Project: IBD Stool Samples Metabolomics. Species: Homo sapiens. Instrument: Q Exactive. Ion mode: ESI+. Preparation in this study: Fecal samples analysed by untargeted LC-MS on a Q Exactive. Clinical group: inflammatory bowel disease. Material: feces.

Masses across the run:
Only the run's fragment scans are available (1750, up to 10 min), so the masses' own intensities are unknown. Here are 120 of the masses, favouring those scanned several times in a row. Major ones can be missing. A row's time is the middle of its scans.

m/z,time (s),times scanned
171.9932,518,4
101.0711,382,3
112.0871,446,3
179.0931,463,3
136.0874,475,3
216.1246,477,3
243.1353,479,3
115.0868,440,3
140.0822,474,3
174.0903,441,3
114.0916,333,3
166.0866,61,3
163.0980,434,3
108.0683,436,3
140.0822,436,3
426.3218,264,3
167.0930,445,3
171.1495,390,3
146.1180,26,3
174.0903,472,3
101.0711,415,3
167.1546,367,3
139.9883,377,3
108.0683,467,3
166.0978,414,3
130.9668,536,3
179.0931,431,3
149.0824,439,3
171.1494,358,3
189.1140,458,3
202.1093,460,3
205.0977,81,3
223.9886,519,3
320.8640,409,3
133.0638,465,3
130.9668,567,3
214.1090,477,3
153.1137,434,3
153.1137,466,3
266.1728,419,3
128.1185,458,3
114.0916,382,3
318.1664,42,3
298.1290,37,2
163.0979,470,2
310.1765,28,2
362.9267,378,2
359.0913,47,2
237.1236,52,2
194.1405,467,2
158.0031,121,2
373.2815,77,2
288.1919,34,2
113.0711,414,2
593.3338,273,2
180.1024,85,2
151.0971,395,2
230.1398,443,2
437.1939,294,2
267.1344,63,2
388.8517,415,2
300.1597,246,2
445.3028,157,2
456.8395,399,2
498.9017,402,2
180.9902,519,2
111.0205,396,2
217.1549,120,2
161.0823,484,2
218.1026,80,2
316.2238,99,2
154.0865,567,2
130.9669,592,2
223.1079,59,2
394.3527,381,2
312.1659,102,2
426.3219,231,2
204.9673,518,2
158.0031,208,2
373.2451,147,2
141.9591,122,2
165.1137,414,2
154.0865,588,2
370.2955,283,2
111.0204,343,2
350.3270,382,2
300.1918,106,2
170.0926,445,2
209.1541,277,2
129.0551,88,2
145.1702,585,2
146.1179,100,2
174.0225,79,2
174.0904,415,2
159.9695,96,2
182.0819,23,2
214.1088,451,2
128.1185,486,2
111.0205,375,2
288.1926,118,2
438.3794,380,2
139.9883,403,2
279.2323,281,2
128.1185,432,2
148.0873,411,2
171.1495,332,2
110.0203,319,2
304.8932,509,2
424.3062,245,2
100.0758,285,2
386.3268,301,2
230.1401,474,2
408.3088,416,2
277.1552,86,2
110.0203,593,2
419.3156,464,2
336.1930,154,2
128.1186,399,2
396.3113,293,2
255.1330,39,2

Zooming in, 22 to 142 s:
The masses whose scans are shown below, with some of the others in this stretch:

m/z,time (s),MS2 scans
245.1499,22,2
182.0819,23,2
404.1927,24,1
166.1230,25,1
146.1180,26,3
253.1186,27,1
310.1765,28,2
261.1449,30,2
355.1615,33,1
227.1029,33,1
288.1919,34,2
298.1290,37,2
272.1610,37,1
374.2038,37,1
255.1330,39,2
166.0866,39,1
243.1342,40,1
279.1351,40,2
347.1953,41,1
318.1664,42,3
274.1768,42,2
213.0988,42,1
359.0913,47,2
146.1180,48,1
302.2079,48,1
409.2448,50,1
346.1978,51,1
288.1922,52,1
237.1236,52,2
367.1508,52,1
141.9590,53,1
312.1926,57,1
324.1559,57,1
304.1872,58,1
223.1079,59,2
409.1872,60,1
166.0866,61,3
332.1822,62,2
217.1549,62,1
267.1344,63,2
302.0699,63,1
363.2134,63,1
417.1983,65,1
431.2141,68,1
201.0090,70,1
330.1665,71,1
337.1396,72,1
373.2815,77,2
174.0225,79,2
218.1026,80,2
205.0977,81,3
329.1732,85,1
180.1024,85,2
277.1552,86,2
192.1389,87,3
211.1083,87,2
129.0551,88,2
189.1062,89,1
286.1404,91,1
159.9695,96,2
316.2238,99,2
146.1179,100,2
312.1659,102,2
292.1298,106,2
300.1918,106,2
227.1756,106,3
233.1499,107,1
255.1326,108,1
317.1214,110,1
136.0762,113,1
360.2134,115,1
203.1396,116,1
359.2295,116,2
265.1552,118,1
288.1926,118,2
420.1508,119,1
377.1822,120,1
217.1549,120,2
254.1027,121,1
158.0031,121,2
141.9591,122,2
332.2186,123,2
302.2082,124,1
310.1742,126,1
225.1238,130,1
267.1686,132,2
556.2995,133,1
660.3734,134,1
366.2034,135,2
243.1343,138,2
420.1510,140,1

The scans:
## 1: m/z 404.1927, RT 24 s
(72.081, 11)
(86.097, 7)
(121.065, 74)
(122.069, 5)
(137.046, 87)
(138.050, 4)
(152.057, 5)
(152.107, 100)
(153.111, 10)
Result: By mass alone: 152.107 C9H14NO+, 137.046 C5H5N4O+, 121.065 C8H9O+, 86.097 C5H12N+, 72.081 C4H10N+. Formula: undetermined. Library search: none.

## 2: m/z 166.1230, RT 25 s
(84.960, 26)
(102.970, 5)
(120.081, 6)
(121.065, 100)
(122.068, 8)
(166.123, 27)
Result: Composition C10H16NO+; not identified further. Confidence 1.00.
Peaks:
120.081 C8H10N+ (C2H6O lost)
121.065 C8H9O+ (C2H7N lost)
166.123 precursor

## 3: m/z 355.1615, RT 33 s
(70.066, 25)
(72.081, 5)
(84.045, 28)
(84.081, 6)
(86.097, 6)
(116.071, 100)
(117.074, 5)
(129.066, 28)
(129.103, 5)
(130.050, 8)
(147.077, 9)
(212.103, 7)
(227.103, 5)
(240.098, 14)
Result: Likely formula C15H22N4O6 ([M+H]+, ion C15H23N4O6+). Confidence 0.97.
Peaks:
70.066 C4H8N+
72.081 C4H10N+
84.045 C4H6NO+
84.081 C5H10N+
86.097 C5H12N+
116.071 C5H10NO2+
129.066 C5H9N2O2+
129.103 C6H13N2O+
130.050 C5H8NO3+
147.077 C5H11N2O3+
212.103 C9H14N3O3+
227.103 C10H15N2O4+
240.098 C10H14N3O4+
Ranked candidates for C15H22N4O6 [M+H]+:
NC(=O)CCC(NC(=O)C1CCC(=O)N1)C(=O)N1CCCC1C(=O)O (in silico), p=0.22
other, p=0.78

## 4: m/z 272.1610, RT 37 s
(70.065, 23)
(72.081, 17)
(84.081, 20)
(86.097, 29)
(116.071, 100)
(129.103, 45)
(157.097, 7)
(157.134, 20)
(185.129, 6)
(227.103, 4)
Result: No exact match. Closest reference: Valylproline, CC(C)C(N)C(=O)N1CCCC1C(=O)O ([M+H]+ 215.1390), shifted by +57.0215 (+C2H3NO). Likely C12H21N3O4, observed as [M+H]+. The link is tentative.
Peaks:
70.065 C4H8N+
72.081 C4H10N+
84.081 C5H10N+
86.097 C5H12N+
116.071 C5H10NO2+
129.103 C6H13N2O+
227.103 C10H15N2O4+ (C2H7N lost)

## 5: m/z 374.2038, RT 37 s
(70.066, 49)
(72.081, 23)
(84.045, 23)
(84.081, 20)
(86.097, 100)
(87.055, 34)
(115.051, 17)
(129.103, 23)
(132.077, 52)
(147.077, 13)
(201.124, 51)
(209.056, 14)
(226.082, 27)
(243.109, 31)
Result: Likely formula C15H27N5O6 ([M+H]+, ion C15H28N5O6+). Confidence 0.97.
Peaks:
70.066 C4H8N+
72.081 C4H10N+
84.045 C4H6NO+
84.081 C5H10N+
86.097 C5H12N+
87.055 C3H7N2O+
115.051 C4H7N2O2+
129.103 C6H13N2O+
132.077 C4H10N3O2+
147.077 C5H11N2O3+
201.124 C9H17N2O3+
226.082 C9H12N3O4+
243.109 C9H15N4O4+
Ranked candidates for C15H27N5O6 [M+H]+:
Asn-Gln-Ile, CCC(C)C(NC(=O)C(CCC(N)=O)NC(=O)C(N)CC(N)=O)C(=O)O, p=0.09
Asn-Gln-Leu, CC(C)CC(NC(=O)C(CCC(N)=O)NC(=O)C(N)CC(N)=O)C(=O)O, p=0.07
other, p=0.84

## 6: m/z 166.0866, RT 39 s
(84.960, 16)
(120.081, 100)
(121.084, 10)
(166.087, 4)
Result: Phenylalanine, C9H11NO2, [M+H]+, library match (level 2). SMILES NC(Cc1ccccc1)C(=O)O.
Peaks:
120.081 C8H10N+ (CH2O2 lost)
166.087 precursor

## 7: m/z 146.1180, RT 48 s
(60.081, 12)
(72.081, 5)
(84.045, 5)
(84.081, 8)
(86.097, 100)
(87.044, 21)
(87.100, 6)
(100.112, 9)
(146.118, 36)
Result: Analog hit: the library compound | CCNC(CCCC(=O)O)C(=O)O | [M+H]+ | delta -43.9898 | -CO2. Formula C7H15NO2, [M+H]+. Suggests a carboxyl group missing. Treat the relationship as a lead only.
Peaks:
60.081 C3H10N+ (C4H6O2 lost)
72.081 C4H10N+ (C3H6O2 lost)
84.045 C4H6NO+
84.081 C5H10N+ (C2H6O2 lost)
86.097 C5H12N+ (C2H4O2 lost)
87.044 C4H7O2+ (C3H9N lost)
100.112 C6H14N+ (CH2O2 lost)
146.118 precursor

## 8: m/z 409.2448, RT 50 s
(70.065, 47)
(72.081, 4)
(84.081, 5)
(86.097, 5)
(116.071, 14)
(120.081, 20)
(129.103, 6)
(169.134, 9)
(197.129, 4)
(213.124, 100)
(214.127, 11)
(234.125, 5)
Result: Likely formula C20H32N4O5 ([M+H]+, ion C20H33N4O5+). Confidence 0.98. Class: Polypeptides.
Peaks:
70.065 C4H8N+
72.081 C4H10N+
84.081 C5H10N+
86.097 C5H12N+
116.071 C5H10NO2+
120.081 C8H10N+
129.103 C6H13N2O+
169.134 C9H17N2O+
197.129 C10H17N2O2+
213.124 C10H17N2O3+
234.125 C12H16N3O2+
Ranked candidates for C20H32N4O5 [M+H]+:
CC(C)C(N)C(=O)N1CCCC1C(=O)N1CCCC1C(=O)N1CCCC1C(=O)O (in silico), p=0.08
CC(C)C(NC(=O)C1CCCN1)C(=O)N1CCCC1C(=O)N1CCCC1C(=O)O (in silico), p=0.07
other, p=0.85

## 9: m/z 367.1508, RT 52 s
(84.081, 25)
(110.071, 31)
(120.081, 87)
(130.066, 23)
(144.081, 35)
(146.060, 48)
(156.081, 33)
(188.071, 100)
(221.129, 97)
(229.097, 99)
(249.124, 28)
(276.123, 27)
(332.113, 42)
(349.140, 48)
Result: Likely formula C17H22N2O7 ([M+H]+, ion C17H23N2O7+). Confidence 0.97.
Peaks:
84.081 C5H10N+
120.081 C8H10N+
130.066 C9H8N+
144.081 C10H10N+
146.060 C9H8NO+
156.081 C11H10N+
188.071 C11H10NO2+
221.129 C12H17N2O2+
229.097 C13H13N2O2+
249.124 C13H17N2O3+
276.123 C15H18NO4+ (C2H5NO3 lost)
332.113 C17H18NO6+ (H2O + NH3 lost)
349.140 C17H21N2O6+ (H2O lost)
Ranked candidates for C17H22N2O7 [M+H]+:
1-beta-D-Glucopyranosyl-L-tryptophan, NC(Cc1cn(C2OC(CO)C(O)C(O)C2O)c2ccccc12)C(=O)O, p=0.09
Tryptophan 2-C-mannoside, NC(Cc1c(C2OC(CO)C(O)C(O)C2O)[nH]c2ccccc12)C(=O)O, p=0.06
other, p=0.85

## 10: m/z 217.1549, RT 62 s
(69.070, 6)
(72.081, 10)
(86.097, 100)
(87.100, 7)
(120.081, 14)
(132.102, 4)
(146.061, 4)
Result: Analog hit: Leucylvaline | CC(C)CC(N)C(=O)NC(C(=O)O)C(C)C | [M+H]+ | delta -14.0157 | -CH2. Ion C10H21N2O3+, neutral C10H20N2O3. Probably one CH2 fewer (demethylated form or lower homolog); the site is not known. The formula is firmer than the structure.
Peaks:
69.070 C5H9+
72.081 C4H10N+
86.097 C5H12N+
132.102 C6H14NO2+ (C4H7NO lost)

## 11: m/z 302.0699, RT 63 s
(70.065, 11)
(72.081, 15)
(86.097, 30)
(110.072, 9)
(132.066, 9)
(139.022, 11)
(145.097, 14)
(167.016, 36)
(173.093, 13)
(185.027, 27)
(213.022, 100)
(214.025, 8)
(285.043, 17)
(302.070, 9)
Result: Composition C12H16NO6S+; not identified further. Confidence 0.98.
Peaks:
70.065 C4H8N+
72.081 C4H10N+
86.097 C5H12N+
132.066 C5H10NO3+
139.022 C7H7OS+
167.016 C8H7O2S+
185.027 C8H9O3S+
213.022 C9H9O4S+ (C3H7NO2 lost)
285.043 C12H13O6S+ (NH3 lost)
302.070 precursor
Ranked candidates for C12H15NO6S [M+H]+:
NC(CSc1cc(CCC(=O)O)cc(O)c1O)C(=O)O (in silico), p=0.12
other, p=0.88

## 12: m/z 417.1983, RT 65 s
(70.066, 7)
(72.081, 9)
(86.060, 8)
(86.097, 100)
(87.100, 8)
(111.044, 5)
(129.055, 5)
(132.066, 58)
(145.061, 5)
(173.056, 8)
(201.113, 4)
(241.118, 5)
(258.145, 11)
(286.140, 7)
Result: Likely formula C17H28N4O8 ([M+H]+, ion C17H29N4O8+). Confidence 0.98.
Peaks:
70.066 C4H8N+
72.081 C4H10N+
86.060 C4H8NO+
86.097 C5H12N+
111.044 C6H7O2+
129.055 C6H9O3+
132.066 C5H10NO3+
145.061 C5H9N2O3+
173.056 C6H9N2O4+
241.118 C11H17N2O4+
258.145 C11H20N3O4+
286.140 C12H20N3O5+
Ranked candidates for C17H28N4O8 [M+H]+:
CCC(C)C(NC(=O)C(CC(=O)O)NC(=O)CN)C(=O)N1CC(O)CC1C(=O)O (in silico), p=0.15
CC(C)CC(NC(=O)C(CC(=O)O)NC(=O)CN)C(=O)N1CC(O)CC1C(=O)O (in silico), p=0.04
other, p=0.81

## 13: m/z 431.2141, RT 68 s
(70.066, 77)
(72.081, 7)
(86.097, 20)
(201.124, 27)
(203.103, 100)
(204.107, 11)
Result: Likely formula C18H30N4O8 ([M+H]+, ion C18H31N4O8+). Confidence 0.99.
Peaks:
70.066 C4H8N+
72.081 C4H10N+
86.097 C5H12N+
201.124 C9H17N2O3+
203.103 C8H15N2O4+
Ranked candidates for C18H30N4O8 [M+H]+:
CCC(C)C(NC(=O)C(N)CC(=O)O)C(=O)N1CCCC1C(=O)NC(CO)C(=O)O (in silico), p=0.11
CC(C)CC(NC(=O)C(N)CC(=O)O)C(=O)N1CCCC1C(=O)NC(CO)C(=O)O (in silico), p=0.06
other, p=0.83

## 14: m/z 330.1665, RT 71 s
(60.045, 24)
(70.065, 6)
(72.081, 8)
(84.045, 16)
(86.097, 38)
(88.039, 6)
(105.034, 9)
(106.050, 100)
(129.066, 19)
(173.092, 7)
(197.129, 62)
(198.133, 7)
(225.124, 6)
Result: Composition C14H24N3O6+; not identified further. Confidence 0.97.
Peaks:
60.045 C2H6NO+
70.065 C4H8N+
72.081 C4H10N+
84.045 C4H6NO+
86.097 C5H12N+
88.039 C3H6NO2+
105.034 C7H5O+
106.050 C3H8NO3+
129.066 C5H9N2O2+
173.092 C7H13N2O3+
197.129 C10H17N2O2+
225.124 C11H17N2O3+

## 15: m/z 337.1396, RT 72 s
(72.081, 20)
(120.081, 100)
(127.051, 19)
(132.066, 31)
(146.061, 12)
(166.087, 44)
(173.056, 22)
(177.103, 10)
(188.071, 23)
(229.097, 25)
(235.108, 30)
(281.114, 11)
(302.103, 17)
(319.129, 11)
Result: Likely formula C16H20N2O6 ([M+H]+, ion C16H21N2O6+). Confidence 0.95.
Peaks:
72.081 C4H10N+
120.081 C8H10N+
127.051 C5H7N2O2+
132.066 C5H10NO3+
146.061 C9H8NO+
166.087 C9H12NO2+
173.056 C6H9N2O4+
177.103 C10H13N2O+
188.071 C11H10NO2+
229.097 C13H13N2O2+
235.108 C12H15N2O3+
281.114 C13H17N2O5+ (C3H4O lost)
302.103 C16H16NO5+ (H2O + NH3 lost)
319.129 C16H19N2O5+ (H2O lost)

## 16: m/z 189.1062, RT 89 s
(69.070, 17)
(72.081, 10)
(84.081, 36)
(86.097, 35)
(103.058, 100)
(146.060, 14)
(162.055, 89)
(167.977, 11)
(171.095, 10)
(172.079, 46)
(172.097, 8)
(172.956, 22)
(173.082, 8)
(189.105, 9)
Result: Best ion formula, uncertain: C8H17N2OS+. Confidence 0.60.
Peaks:
69.070 C5H9+
72.081 C4H10N+
84.081 C5H10N+
86.097 C5H12N+
103.058 C5H11S+ (C3H6N2O lost)
171.095 C8H15N2S+ (H2O lost)
172.079 C8H14NOS+ (NH3 lost)
189.105 precursor

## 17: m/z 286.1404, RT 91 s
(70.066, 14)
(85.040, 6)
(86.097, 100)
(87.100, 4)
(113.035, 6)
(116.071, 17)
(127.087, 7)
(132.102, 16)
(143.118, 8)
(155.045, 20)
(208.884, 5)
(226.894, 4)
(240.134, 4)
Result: Likely formula C12H19N3O5 ([M+H]+, ion C12H20N3O5+). Confidence 0.90.
Peaks:
70.066 C4H8N+
85.040 C3H5N2O+
86.097 C5H12N+
113.035 C4H5N2O2+
116.071 C5H10NO2+
127.087 C6H11N2O+
132.102 C6H14NO2+
143.118 C7H15N2O+
155.045 C6H7N2O3+
240.134 C11H18N3O3+ (CH2O2 lost)
Ranked candidates for C12H19N3O5 [M+H]+:
CC(C)CC(NC(=O)CCC1NC(=O)NC1=O)C(=O)O, p=0.26
other, p=0.74

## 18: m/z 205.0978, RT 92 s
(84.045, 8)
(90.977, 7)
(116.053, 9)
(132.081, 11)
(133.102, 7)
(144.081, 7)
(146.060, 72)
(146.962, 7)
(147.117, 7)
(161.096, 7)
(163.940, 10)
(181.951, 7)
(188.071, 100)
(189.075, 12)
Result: Likely formula C11H12N2O2 ([M+H]+, ion C11H13N2O2+). Confidence 0.89.
Peaks:
84.045 C4H6NO+
132.081 C9H10N+ (C2H3NO2 lost)
133.102 C10H13+ (CN2O2 lost)
144.081 C10H10N+ (CH3NO2 lost)
146.060 C9H8NO+ (C2H5NO lost)
188.071 C11H10NO2+ (NH3 lost)
Ranked candidates for C11H12N2O2 [M+H]+:
2-(1H-indol-3-ylmethylamino)acetic acid, O=C(O)CNCc1c[nH]c2ccccc12, p=0.15
Tryptophan, NC(Cc1c[nH]c2ccccc12)C(=O)O, p=0.10
other, p=0.75

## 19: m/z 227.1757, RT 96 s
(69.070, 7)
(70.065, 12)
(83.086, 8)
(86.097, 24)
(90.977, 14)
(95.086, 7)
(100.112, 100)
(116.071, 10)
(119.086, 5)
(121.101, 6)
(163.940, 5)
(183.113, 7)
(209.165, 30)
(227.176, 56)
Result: Composition C12H23N2O2+; not identified further. Confidence 0.97.
Peaks:
69.070 C5H9+
70.065 C4H8N+
83.086 C6H11+
86.097 C5H12N+
95.086 C7H11+
100.112 C6H14N+
116.071 C5H10NO2+
119.086 C9H11+
121.101 C9H13+
183.113 C9H15N2O2+ (C3H8 lost)
209.165 C12H21N2O+ (H2O lost)
227.176 precursor

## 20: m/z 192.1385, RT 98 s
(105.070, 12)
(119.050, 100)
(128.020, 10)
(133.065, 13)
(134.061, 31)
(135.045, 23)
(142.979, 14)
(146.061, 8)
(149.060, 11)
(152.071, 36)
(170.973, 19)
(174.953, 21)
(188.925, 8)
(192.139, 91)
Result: Likely formula C12H17NO ([M+H]+, ion C12H18NO+). Confidence 0.97.
Peaks:
105.070 C8H9+ (C4H9NO lost)
119.050 C8H7O+ (C4H11N lost)
133.065 C9H9O+ (C3H9N lost)
134.061 C8H8NO+ (C4H10 lost)
192.139 precursor
Ranked candidates for C12H17NO [M+H]+:
DEET, CCN(CC)C(=O)c1cccc(C)c1, p=0.36
N,N,2-trimethyl-3,4-dihydro-2H-chromen-3-amine, CC1Oc2ccccc2CC1N(C)C, p=0.04
other, p=0.60

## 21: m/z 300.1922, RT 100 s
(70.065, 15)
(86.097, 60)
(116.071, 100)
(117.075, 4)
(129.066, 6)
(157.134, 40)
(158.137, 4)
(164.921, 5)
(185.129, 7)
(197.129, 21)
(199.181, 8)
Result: Likely formula C14H25N3O4 ([M+H]+, ion C14H26N3O4+). Confidence 0.97.
Peaks:
70.065 C4H8N+
86.097 C5H12N+
116.071 C5H10NO2+
129.066 C5H9N2O2+
157.134 C8H17N2O+
185.129 C9H17N2O2+
197.129 C10H17N2O2+
199.181 C11H23N2O+
Ranked candidates for C14H25N3O4 [M+H]+:
Ala-Ile-Pro, CCC(C)C(NC(=O)C(C)N)C(=O)N1CCCC1C(=O)O, p=0.11
Ala-Leu-Pro, CC(C)CC(NC(=O)C(C)N)C(=O)N1CCCC1C(=O)O, p=0.09
other, p=0.80

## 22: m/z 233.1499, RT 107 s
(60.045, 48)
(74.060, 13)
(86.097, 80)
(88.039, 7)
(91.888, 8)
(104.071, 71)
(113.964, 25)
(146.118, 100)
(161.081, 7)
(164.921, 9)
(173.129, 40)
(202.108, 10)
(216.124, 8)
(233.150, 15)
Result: Likely formula C10H20N2O4 ([M+H]+, ion C10H21N2O4+). Confidence 0.96.
Peaks:
60.045 C2H6NO+
74.060 C3H8NO+
86.097 C5H12N+
88.039 C3H6NO2+
104.071 C4H10NO2+
146.118 C7H16NO2+ (C3H5NO2 lost)
161.081 C7H13O4+ (C3H8N2 lost)
173.129 C8H17N2O2+ (C2H4O2 lost)
202.108 C9H16NO4+ (CH5N lost)
216.124 C10H18NO4+ (NH3 lost)
233.150 precursor
Ranked candidates for C10H20N2O4 [M+H]+:
COC(=O)C(CC(C)C)NC(=O)C(N)CO (in silico), p=0.10
CCC(C)C(NC(=O)C(N)CO)C(=O)OC (in silico), p=0.04
other, p=0.86

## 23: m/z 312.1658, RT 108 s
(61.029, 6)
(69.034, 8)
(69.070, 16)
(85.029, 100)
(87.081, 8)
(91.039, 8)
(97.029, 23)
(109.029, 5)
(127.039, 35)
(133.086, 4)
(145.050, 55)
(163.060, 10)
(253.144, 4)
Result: Likely formula C12H22O8 ([M+NH4]+, ion C12H26NO8+). Confidence 0.97.
Peaks:
61.029 C2H5O2+
69.034 C4H5O+
69.070 C5H9+
85.029 C4H5O2+
87.081 C5H11O+
91.039 C3H7O3+
97.029 C5H5O2+
109.029 C6H5O2+
127.039 C6H7O3+
133.086 C6H13O3+
145.050 C6H9O4+
163.060 C6H11O5+

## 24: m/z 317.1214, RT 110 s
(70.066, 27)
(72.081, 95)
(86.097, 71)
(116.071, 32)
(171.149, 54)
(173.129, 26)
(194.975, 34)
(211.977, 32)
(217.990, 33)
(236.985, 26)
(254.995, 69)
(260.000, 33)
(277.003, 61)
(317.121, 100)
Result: By mass alone: 116.071 C5H10NO2+, 86.097 C5H12N+, 72.081 C4H10N+, 70.066 C4H8N+. Possible markers: 86.097 (leucine or isoleucine immonium), 70.066 (proline immonium). Formula: undetermined. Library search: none.

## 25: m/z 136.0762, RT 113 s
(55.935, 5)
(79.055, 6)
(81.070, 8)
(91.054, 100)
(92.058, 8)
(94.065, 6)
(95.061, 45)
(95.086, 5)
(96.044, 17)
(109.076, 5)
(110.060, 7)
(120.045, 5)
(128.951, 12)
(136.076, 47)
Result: Composition C8H10NO+; not identified further. Possibly formed in the source. Confidence 1.00.
Peaks:
79.055 C6H7+ (C2H3NO lost)
81.070 C6H9+ (C2HNO lost)
91.054 C7H7+ (CH3NO lost)
94.065 C6H8N+ (C2H2O lost)
96.044 C5H6NO+ (C3H4 lost)
110.060 C6H8NO+ (C2H2 lost)
120.045 C7H6NO+ (CH4 lost)
136.076 precursor

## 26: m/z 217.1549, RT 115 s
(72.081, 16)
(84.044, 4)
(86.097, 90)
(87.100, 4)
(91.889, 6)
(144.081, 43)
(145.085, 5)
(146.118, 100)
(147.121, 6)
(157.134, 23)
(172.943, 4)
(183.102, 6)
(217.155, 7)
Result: Likely formula C10H20N2O3 ([M+H]+, ion C10H21N2O3+). Confidence 0.95.
Peaks:
72.081 C4H10N+
84.044 C4H6NO+
86.097 C5H12N+
146.118 C7H16NO2+ (C3H5NO lost)
157.134 C8H17N2O+ (C2H4O2 lost)
217.155 precursor

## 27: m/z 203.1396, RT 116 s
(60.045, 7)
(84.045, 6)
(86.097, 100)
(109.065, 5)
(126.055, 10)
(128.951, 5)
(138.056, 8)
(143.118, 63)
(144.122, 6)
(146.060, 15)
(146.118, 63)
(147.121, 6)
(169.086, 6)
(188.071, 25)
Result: Likely formula C9H18N2O3 ([M+H]+, ion C9H19N2O3+). Confidence 0.94.
Peaks:
60.045 C2H6NO+
84.045 C4H6NO+
86.097 C5H12N+
109.065 C7H9O+
126.055 C6H8NO2+
143.118 C7H15N2O+ (C2H4O2 lost)
146.118 C7H16NO2+ (C2H3NO lost)
Ranked candidates for C9H18N2O3 [M+H]+:
methyl (2S)-2-[(2-aminoacetyl)amino]-4-methylpentanoate, COC(=O)C(CC(C)C)NC(=O)CN, p=0.13
methyl (2S,3S)-2-[(2-aminoacetyl)amino]-3-methylpentanoate, CCC(C)C(NC(=O)CN)C(=O)OC, p=0.06
other, p=0.81

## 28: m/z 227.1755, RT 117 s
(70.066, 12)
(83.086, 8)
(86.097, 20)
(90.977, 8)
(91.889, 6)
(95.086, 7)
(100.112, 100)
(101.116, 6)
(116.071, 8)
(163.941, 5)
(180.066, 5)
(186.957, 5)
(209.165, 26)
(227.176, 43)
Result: Composition C12H23N2O2+; not identified further. Confidence 0.96.
Peaks:
70.066 C4H8N+
83.086 C6H11+
86.097 C5H12N+
95.086 C7H11+
100.112 C6H14N+
116.071 C5H10NO2+
209.165 C12H21N2O+ (H2O lost)
227.176 precursor

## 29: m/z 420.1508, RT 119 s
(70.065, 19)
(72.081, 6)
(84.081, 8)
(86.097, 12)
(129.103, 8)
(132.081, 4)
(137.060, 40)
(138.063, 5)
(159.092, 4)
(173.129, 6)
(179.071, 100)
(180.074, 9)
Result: By mass alone: 173.129 C8H17N2O2+, 129.103 C6H13N2O+, 86.097 C5H12N+, 84.081 C5H10N+, 72.081 C4H10N+, 70.065 C4H8N+. Possible markers: 70.065 (proline immonium). Formula: undetermined. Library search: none.

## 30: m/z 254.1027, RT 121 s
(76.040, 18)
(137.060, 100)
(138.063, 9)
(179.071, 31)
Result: Likely formula C12H15NO5 ([M+H]+, ion C12H16NO5+). Confidence 0.98.
Peaks:
76.040 C2H6NO2+
137.060 C8H9O2+
179.071 C10H11O3+ (C2H5NO2 lost)
Ranked candidates for C12H15NO5 [M+H]+:
2-[3-(4-hydroxy-3-methoxyphenyl)propanoylamino]acetic acid, COc1cc(CCC(=O)NCC(=O)O)ccc1O (in silico), p=0.15
other, p=0.85

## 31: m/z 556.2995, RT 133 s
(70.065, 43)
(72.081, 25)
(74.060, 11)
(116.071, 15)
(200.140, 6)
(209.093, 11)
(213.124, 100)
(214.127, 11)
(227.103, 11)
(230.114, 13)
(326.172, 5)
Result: Likely formula C25H41N5O9 ([M+H]+, ion C25H42N5O9+). Confidence 0.98. Class: Polypeptides.
Peaks:
70.065 C4H8N+
72.081 C4H10N+
74.060 C3H8NO+
116.071 C5H10NO2+
200.140 C9H18N3O2+
209.093 C10H13N2O3+
213.124 C10H17N2O3+
227.103 C10H15N2O4+
230.114 C9H16N3O4+
326.172 C15H24N3O5+
Ranked candidates for C25H41N5O9 [M+H]+:
CC(=O)NC(C(=O)NC(C(=O)NC(C(=O)N1CCCC1C(=O)N1CCCC1C(=O)O)C(C)C)C(C)O)C(C)O (in silico), p=0.20
other, p=0.80

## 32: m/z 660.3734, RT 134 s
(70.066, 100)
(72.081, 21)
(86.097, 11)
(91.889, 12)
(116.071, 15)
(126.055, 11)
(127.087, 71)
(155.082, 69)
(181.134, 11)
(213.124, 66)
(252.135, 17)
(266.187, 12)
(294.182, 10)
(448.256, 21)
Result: Likely formula C32H49N7O8 ([M+H]+, ion C32H50N7O8+). Confidence 0.91.
Peaks:
70.066 C4H8N+
72.081 C4H10N+
86.097 C5H12N+
116.071 C5H10NO2+
126.055 C6H8NO2+
127.087 C6H11N2O+
155.082 C7H11N2O2+
181.134 C10H17N2O+
213.124 C10H17N2O3+
252.135 C12H18N3O3+
266.187 C14H24N3O2+
294.182 C15H24N3O3+
448.256 C22H34N5O5+
Ranked candidates for C32H49N7O8 [M+H]+:
CC(C)C(NC(=O)C1CCCN1C(=O)C1CCCN1C(=O)C1CCCN1C(=O)CN)C(=O)N1CCCC1C(=O)N1CCCC1C(=O)O (in silico), p=0.17
other, p=0.83

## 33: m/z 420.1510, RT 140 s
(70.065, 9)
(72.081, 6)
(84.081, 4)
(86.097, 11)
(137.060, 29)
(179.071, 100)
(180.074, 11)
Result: By mass alone: 86.097 C5H12N+, 72.081 C4H10N+, 70.065 C4H8N+. Ranked ion formulas (unconfirmed): C21H27ClN3O2S+ 0.11. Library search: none.

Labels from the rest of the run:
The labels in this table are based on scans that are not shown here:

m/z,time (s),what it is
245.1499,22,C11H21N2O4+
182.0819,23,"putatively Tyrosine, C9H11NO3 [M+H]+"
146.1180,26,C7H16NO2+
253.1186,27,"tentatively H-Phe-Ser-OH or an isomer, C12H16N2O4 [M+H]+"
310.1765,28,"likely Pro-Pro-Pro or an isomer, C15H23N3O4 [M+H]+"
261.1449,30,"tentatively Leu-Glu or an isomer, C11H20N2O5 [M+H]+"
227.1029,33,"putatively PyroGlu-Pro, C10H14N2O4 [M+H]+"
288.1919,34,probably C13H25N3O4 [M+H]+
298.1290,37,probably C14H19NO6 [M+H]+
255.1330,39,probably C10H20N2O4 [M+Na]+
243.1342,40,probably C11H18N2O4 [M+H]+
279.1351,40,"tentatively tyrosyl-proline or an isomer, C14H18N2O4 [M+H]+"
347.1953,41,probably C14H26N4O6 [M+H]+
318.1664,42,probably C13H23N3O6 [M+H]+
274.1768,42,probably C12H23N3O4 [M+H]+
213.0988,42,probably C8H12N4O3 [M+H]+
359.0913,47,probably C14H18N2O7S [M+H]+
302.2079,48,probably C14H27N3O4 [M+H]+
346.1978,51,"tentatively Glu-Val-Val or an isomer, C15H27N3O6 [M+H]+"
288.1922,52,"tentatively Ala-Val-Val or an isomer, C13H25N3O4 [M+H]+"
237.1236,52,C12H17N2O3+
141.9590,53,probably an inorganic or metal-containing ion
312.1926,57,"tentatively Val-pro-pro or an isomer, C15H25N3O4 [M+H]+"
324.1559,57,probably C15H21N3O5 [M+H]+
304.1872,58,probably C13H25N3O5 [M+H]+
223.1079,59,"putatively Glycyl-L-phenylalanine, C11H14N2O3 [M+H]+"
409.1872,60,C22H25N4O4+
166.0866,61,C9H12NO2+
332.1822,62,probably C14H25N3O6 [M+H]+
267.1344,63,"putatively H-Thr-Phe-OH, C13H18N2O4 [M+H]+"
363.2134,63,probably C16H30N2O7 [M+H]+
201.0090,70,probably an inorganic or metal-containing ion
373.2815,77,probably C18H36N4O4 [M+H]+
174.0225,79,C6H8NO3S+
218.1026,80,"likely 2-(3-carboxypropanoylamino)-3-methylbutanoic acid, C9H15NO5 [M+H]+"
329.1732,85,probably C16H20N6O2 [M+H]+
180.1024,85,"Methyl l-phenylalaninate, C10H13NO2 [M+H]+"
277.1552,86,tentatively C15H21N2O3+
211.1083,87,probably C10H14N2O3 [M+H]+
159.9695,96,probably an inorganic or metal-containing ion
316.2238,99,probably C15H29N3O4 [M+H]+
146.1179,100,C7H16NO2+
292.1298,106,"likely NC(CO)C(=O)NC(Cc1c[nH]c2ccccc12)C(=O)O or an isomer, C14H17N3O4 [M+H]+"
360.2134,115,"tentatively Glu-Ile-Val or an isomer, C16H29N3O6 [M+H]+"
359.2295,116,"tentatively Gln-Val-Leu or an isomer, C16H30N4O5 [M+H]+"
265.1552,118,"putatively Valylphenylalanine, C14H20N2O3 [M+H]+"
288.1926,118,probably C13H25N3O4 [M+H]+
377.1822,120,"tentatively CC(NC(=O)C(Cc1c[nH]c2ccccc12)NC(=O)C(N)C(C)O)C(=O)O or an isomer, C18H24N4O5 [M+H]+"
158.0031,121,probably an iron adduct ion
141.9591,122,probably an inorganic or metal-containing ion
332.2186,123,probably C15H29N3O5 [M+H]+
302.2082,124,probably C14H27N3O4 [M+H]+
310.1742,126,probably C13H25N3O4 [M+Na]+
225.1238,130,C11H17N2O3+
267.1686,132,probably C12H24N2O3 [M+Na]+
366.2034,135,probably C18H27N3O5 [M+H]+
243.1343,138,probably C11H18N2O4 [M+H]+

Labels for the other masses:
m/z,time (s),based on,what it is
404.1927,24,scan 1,not assigned
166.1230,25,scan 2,C10H16NO+
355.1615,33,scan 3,probably C15H22N4O6 [M+H]+
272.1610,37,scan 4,probably C12H21N3O4 [M+H]+
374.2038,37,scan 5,probably C15H27N5O6 [M+H]+
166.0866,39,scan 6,"putatively Phenylalanine, C9H11NO2 [M+H]+"
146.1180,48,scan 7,probably C7H15NO2 [M+H]+
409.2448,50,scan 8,probably C20H32N4O5 [M+H]+
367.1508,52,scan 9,probably C17H22N2O7 [M+H]+
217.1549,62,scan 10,probably C10H20N2O3 [M+H]+
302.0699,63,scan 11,C12H16NO6S+
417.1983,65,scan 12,probably C17H28N4O8 [M+H]+
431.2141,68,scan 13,probably C18H30N4O8 [M+H]+
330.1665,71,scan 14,C14H24N3O6+
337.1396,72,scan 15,probably C16H20N2O6 [M+H]+
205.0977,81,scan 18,probably C11H12N2O2 [M+H]+
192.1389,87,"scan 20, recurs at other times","probably C12H17NO [M+H]+ (perhaps background, or a peak's tail)"
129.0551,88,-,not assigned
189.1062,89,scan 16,tentatively C8H17N2OS+
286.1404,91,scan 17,probably C12H19N3O5 [M+H]+
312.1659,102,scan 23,probably C12H22O8 [M+NH4]+
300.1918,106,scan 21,probably C14H25N3O4 [M+H]+
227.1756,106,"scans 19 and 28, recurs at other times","C12H23N2O2+ (perhaps background, or a peak's tail)"
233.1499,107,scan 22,probably C10H20N2O4 [M+H]+
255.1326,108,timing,probably [M+Na]+ of the molecule that gives 233.1499 (C10H20N2O4)
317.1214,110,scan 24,not assigned
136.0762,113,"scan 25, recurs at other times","C8H10NO+ (perhaps background, or a peak's tail)"
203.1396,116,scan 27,probably C9H18N2O3 [M+H]+
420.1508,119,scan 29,not assigned
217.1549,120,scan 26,probably C10H20N2O3 [M+H]+
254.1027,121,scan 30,probably C12H15NO5 [M+H]+
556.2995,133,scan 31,probably C25H41N5O9 [M+H]+
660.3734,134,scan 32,probably C32H49N7O8 [M+H]+
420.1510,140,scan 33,not assigned

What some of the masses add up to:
- At 107 s, 2 masses probably come from one molecule, C10H20N2O4: 233.1499 [M+H]+ and 255.1326 [M+Na]+.